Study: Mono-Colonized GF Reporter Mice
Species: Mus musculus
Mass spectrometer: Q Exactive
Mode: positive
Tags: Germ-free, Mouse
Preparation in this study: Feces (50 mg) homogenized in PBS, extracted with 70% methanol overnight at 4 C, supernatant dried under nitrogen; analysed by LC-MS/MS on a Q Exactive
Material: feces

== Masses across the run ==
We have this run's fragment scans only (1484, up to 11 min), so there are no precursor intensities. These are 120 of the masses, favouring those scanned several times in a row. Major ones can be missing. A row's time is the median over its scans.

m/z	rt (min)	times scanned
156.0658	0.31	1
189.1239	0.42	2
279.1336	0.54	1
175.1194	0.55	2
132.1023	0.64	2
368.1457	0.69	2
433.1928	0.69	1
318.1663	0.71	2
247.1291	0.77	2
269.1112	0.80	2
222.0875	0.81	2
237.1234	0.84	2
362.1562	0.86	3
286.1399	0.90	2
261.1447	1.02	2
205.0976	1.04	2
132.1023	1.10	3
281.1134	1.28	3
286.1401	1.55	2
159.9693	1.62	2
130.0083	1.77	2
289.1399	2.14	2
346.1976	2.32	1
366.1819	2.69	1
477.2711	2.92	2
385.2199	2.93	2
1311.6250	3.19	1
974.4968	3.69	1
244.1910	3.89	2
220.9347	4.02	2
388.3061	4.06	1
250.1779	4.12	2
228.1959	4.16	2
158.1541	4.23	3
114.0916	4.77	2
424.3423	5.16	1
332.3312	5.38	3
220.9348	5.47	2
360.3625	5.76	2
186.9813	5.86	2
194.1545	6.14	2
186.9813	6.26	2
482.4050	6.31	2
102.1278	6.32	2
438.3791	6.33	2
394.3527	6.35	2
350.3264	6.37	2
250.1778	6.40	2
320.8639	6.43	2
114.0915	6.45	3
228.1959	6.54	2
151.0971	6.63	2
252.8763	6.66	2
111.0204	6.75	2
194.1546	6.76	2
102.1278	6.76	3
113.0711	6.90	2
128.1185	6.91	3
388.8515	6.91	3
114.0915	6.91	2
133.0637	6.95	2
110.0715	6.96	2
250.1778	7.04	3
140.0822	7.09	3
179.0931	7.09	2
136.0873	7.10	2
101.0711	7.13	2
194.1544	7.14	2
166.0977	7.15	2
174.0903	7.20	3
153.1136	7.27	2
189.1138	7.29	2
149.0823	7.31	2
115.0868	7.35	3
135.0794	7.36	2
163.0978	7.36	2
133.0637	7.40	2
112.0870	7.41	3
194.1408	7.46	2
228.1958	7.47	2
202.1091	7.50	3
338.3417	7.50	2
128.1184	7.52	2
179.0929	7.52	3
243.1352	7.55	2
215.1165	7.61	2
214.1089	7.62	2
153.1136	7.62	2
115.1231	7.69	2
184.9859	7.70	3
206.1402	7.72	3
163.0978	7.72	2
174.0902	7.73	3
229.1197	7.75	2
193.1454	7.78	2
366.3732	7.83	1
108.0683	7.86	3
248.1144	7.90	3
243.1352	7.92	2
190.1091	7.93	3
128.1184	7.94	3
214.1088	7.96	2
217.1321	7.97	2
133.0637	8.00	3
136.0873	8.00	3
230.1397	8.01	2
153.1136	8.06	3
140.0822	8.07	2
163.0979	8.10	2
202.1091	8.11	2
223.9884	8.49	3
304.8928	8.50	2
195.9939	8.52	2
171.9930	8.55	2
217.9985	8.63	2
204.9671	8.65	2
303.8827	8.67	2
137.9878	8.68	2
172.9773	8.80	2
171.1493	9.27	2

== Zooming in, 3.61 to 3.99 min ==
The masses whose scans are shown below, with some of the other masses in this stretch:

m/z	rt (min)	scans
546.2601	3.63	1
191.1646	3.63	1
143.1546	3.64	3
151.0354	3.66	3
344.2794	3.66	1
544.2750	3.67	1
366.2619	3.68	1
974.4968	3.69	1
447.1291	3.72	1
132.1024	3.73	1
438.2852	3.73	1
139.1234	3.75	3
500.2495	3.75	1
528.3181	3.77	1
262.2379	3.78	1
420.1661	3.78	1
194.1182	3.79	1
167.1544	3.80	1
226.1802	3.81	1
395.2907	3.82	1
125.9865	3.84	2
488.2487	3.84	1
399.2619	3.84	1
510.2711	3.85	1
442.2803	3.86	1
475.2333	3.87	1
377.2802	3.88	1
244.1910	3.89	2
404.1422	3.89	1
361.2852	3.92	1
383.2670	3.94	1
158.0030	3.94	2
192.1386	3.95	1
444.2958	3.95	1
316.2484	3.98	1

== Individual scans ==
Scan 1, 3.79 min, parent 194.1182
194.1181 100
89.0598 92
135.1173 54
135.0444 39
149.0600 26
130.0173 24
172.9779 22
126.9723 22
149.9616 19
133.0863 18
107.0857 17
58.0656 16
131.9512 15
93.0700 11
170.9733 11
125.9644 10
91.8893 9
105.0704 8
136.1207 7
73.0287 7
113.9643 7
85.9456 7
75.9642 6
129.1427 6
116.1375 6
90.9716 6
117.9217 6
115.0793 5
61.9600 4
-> Ion formula probably C11H16NO2+. This scan alone may not settle the call.
Chance of each structure:
(3-carboxyphenyl)methyl-trimethylazanium, C[N+](C)(C)Cc1cccc(C(=O)O)c1 as [M]+, p=24%
(4-carboxyphenyl)methyl-trimethylazanium, C[N+](C)(C)Cc1ccc(C(=O)O)cc1 as [M]+, p=13%
1,3-Benzodioxolylbutanamine, CCC(N)Cc1ccc2c(c1)OCO2 as [M+H]+, p=5%
other, p=58%
Peak assignments:
58.0656 C3H8N+
73.0287 C3H5O2+
93.0700 C7H9+
105.0704 C8H9+ (loss of C3H7NO2)
107.0857 C8H11+ (loss of C3H5NO2)
135.0444 C8H7O2+ (loss of C3H9N)
135.1173 C10H15+ (loss of CHNO2)
149.0600 C9H9O2+ (loss of C2H7N)
194.1181 precursor

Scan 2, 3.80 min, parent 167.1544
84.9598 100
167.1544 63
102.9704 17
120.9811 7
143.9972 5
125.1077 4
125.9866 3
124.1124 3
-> Ion formula probably C10H19N2+. This spectrum alone may not be enough to confirm it. Much of the strong signal is not assigned to this ion.

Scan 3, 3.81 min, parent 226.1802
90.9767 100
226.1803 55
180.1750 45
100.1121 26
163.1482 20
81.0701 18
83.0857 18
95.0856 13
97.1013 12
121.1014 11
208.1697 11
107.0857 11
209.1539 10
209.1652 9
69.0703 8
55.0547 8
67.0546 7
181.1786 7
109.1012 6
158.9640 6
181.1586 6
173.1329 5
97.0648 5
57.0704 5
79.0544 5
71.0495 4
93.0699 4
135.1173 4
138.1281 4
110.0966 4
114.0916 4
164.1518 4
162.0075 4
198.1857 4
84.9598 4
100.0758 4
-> Ion formula probably C13H24NO2+.
Peak assignments:
55.0547 C4H7+
57.0704 C4H9+
67.0546 C5H7+
69.0703 C5H9+
71.0495 C4H7O+
79.0544 C6H7+
81.0701 C6H9+
83.0857 C6H11+
93.0699 C7H9+
95.0856 C7H11+
97.0648 C6H9O+
97.1013 C7H13+
100.1121 C6H14N+
107.0857 C8H11+
109.1012 C8H13+
110.0966 C7H12N+
114.0916 C6H12NO+
121.1014 C9H13+
135.1173 C10H15+ (loss of C3H9NO2)
138.1281 C9H16N+ (loss of C4H8O2)
163.1482 C12H19+ (loss of CH5NO2)
173.1329 C13H17+ (loss of 2 H2O + NH3)
180.1750 C12H22N+ (loss of CH2O2)
181.1586 C12H21O+ (loss of CH3NO)
208.1697 C13H22NO+ (loss of H2O)
209.1539 C13H21O2+ (loss of NH3)
226.1803 precursor

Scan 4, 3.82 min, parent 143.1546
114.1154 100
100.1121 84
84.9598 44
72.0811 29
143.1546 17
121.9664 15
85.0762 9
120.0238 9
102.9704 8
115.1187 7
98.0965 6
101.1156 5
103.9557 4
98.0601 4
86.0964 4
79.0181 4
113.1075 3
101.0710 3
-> Ion C8H19N2+, likely [M+H]+ of C8H18N2; structure open.
Peak assignments:
72.0811 C4H10N+ (loss of C4H9N)
85.0762 C4H9N2+ (loss of C4H10)
98.0965 C6H12N+ (loss of C2H7N)
100.1121 C6H14N+ (loss of C2H5N)
143.1546 precursor

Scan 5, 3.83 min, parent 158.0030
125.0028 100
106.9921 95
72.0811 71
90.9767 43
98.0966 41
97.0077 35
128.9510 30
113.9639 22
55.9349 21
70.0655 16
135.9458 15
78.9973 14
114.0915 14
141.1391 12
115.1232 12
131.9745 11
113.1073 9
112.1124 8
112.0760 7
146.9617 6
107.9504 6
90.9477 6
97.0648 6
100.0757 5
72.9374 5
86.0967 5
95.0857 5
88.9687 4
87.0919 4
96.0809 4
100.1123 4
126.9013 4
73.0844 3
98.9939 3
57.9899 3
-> Not annotated.

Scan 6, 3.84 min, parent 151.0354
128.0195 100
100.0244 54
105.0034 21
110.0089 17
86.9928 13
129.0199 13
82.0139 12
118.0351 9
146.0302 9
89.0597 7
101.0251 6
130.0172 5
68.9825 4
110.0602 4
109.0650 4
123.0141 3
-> Reads as magnesium adduct ion (MgC5H7N2O2+).

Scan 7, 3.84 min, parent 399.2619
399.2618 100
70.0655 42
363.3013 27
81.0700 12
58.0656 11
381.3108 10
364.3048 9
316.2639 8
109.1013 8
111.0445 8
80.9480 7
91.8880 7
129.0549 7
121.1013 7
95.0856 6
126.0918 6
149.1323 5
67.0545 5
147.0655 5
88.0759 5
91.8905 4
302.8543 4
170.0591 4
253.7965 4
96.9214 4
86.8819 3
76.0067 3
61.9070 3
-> Ion formula probably C22H36N2NaO3+. This ion alone may not settle the call.
Peak assignments:
58.0656 C3H8N+
67.0545 C5H7+
70.0655 C4H8N+
81.0700 C6H9+
88.0759 C4H10NO+
95.0856 C7H11+
109.1013 C8H13+
111.0445 C6H7O2+
121.1013 C9H13+
126.0918 C7H12NO+
129.0549 C6H9O3+
149.1323 C11H17+
316.2639 C21H34NO+ (loss of CH2NNaO2)
399.2618 precursor

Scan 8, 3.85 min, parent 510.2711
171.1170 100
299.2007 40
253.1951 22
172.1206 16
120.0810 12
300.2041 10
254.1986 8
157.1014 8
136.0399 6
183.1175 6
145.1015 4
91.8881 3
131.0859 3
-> Ion formula probably C26H40NO9+.
Peak assignments:
157.1014 C12H13+
171.1170 C13H15+
183.1175 C14H15+
253.1951 C19H25+
299.2007 C20H27O2+

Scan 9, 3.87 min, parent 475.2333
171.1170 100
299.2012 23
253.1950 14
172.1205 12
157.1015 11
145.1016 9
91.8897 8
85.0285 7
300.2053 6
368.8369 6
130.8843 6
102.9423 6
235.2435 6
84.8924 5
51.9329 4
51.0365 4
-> Ion C26H35O8+, likely [M+H]+ of C26H34O8; structure open.
Peak assignments:
85.0285 C4H5O2+
145.1016 C11H13+
157.1015 C12H13+
171.1170 C13H15+
253.1950 C19H25+
299.2012 C20H27O2+

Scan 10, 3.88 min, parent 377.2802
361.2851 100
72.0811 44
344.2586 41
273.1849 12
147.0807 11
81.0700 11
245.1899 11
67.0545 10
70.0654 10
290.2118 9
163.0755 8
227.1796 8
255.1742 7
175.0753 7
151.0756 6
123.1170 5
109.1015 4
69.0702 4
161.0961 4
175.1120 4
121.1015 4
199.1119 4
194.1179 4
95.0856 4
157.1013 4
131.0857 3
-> The ion is C22H37N2O3+.

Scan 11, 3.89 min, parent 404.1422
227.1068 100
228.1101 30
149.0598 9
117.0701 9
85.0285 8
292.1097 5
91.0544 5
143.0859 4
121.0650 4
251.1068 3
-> Ion formula probably C21H23O8+. What was isolated is the M+1 isotope of that ion.

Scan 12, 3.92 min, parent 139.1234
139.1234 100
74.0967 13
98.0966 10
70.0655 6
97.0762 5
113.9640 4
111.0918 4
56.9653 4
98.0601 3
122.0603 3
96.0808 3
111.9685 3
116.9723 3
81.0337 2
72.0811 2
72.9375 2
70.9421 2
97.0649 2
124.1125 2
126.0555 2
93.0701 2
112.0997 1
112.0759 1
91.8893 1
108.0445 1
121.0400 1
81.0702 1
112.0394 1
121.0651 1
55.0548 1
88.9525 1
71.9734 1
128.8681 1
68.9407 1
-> Ion formula probably C8H15N2+. This scan alone may not settle the call.
Peak assignments:
55.0548 C4H7+ (loss of C4H8N2)
70.0655 C4H8N+ (loss of C4H7N)
72.0811 C4H10N+ (loss of C4H5N)
74.0967 C4H12N+ (loss of C4H3N)
81.0702 C6H9+ (loss of C2H6N2)
93.0701 C7H9+ (loss of CH6N2)
96.0808 C6H10N+ (loss of C2H5N)
97.0762 C5H9N2+ (loss of C3H6)
98.0966 C6H12N+ (loss of C2H3N)
111.0918 C6H11N2+ (loss of C2H4)
139.1234 precursor

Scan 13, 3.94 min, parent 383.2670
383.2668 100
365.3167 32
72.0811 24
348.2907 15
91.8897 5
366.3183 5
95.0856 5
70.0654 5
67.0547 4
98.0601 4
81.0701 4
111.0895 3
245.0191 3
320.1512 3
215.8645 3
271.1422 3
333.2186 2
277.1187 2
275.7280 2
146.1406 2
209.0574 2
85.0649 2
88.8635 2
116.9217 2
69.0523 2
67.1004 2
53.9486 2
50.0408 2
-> The ion is C22H36N2NaO2+. This ion alone may not settle the call.

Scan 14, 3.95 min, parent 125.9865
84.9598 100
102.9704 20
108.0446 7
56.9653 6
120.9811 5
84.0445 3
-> Reads as calcium adduct ion (CaC3H4NO2+).

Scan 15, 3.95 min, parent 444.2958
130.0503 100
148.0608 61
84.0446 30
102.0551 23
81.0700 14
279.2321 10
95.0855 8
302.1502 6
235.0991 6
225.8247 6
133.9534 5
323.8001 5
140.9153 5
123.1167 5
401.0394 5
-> [M+H]+ of C23H41NO7; a weak lead is 2-(17-carboxyheptadecanoylamino)pentanedioic acid, O=C(O)CCCCCCCCCCCCCCCCC(=O)NC(CCC(=O)O)C(=O)O or something close to it. Class: Carboxylic acids and derivatives.
Chance of each structure for C23H41NO7 [M+H]+:
2-(17-carboxyheptadecanoylamino)pentanedioic acid, O=C(O)CCCCCCCCCCCCCCCCC(=O)NC(CCC(=O)O)C(=O)O, p=17%
O=C(O)CCC(NC(=O)CCCCCCCC1OC1CCCCCCCCO)C(=O)O (in silico), p=5%
CCCCCCC(O)CC1OC1CCCCCCCC(=O)NC(CCC(=O)O)C(=O)O (in silico), p=4%
other, p=74%
Peak assignments:
81.0700 C6H9+
84.0446 C4H6NO+
95.0855 C7H11+
102.0551 C4H8NO2+
123.1167 C9H15+
130.0503 C5H8NO3+
148.0608 C5H10NO4+
279.2321 C18H31O2+

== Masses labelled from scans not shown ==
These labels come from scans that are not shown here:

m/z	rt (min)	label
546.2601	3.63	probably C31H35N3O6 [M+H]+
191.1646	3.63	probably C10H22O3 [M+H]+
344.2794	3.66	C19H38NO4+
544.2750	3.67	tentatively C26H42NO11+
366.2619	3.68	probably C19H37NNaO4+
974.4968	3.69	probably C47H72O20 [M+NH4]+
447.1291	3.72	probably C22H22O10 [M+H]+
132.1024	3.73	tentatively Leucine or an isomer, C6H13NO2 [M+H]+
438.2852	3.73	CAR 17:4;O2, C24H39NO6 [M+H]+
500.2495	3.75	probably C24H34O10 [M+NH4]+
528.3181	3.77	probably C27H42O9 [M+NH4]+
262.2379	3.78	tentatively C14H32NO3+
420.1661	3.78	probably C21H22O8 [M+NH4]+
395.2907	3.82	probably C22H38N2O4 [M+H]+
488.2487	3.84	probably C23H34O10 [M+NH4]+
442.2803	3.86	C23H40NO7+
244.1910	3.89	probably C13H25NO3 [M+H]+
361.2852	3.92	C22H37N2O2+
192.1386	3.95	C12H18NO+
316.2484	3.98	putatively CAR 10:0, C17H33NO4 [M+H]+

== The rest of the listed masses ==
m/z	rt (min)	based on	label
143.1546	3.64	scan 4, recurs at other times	probably C8H18N2 [M+H]+ (perhaps background, or a peak's tail)
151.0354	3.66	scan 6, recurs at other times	probably a magnesium adduct ion (perhaps background, or a peak's tail)
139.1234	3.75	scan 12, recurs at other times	tentatively C8H15N2+ (perhaps background, or a peak's tail)
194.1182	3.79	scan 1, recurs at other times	tentatively C11H16NO2+ (perhaps background, or a peak's tail)
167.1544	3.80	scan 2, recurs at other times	tentatively C10H19N2+ (the spectrum may be mixed) (perhaps background, or a peak's tail)
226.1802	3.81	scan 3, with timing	probably [M+H-H2O]+ of the molecule that gives 244.1910 (C13H25NO3)
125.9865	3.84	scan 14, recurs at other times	probably a calcium adduct ion (perhaps background, or a peak's tail)
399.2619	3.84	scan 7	tentatively C22H36N2NaO3+
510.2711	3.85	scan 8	tentatively C26H40NO9+
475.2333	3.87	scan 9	probably C26H34O8 [M+H]+
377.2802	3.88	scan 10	probably C22H37N2O3+
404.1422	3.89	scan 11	perhaps an isotope peak of C21H23O8+
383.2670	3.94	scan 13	probably C22H36N2NaO2+
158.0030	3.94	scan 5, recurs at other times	unassigned (perhaps background, or a peak's tail)
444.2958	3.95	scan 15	tentatively 2-(17-carboxyheptadecanoylamino)pentanedioic acid or an isomer, C23H41NO7 [M+H]+

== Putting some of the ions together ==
- At 3.89 min, 2 masses probably come from one molecule, C13H25NO3: 244.1910 [M+H]+ and 226.1802 [M+H-H2O]+.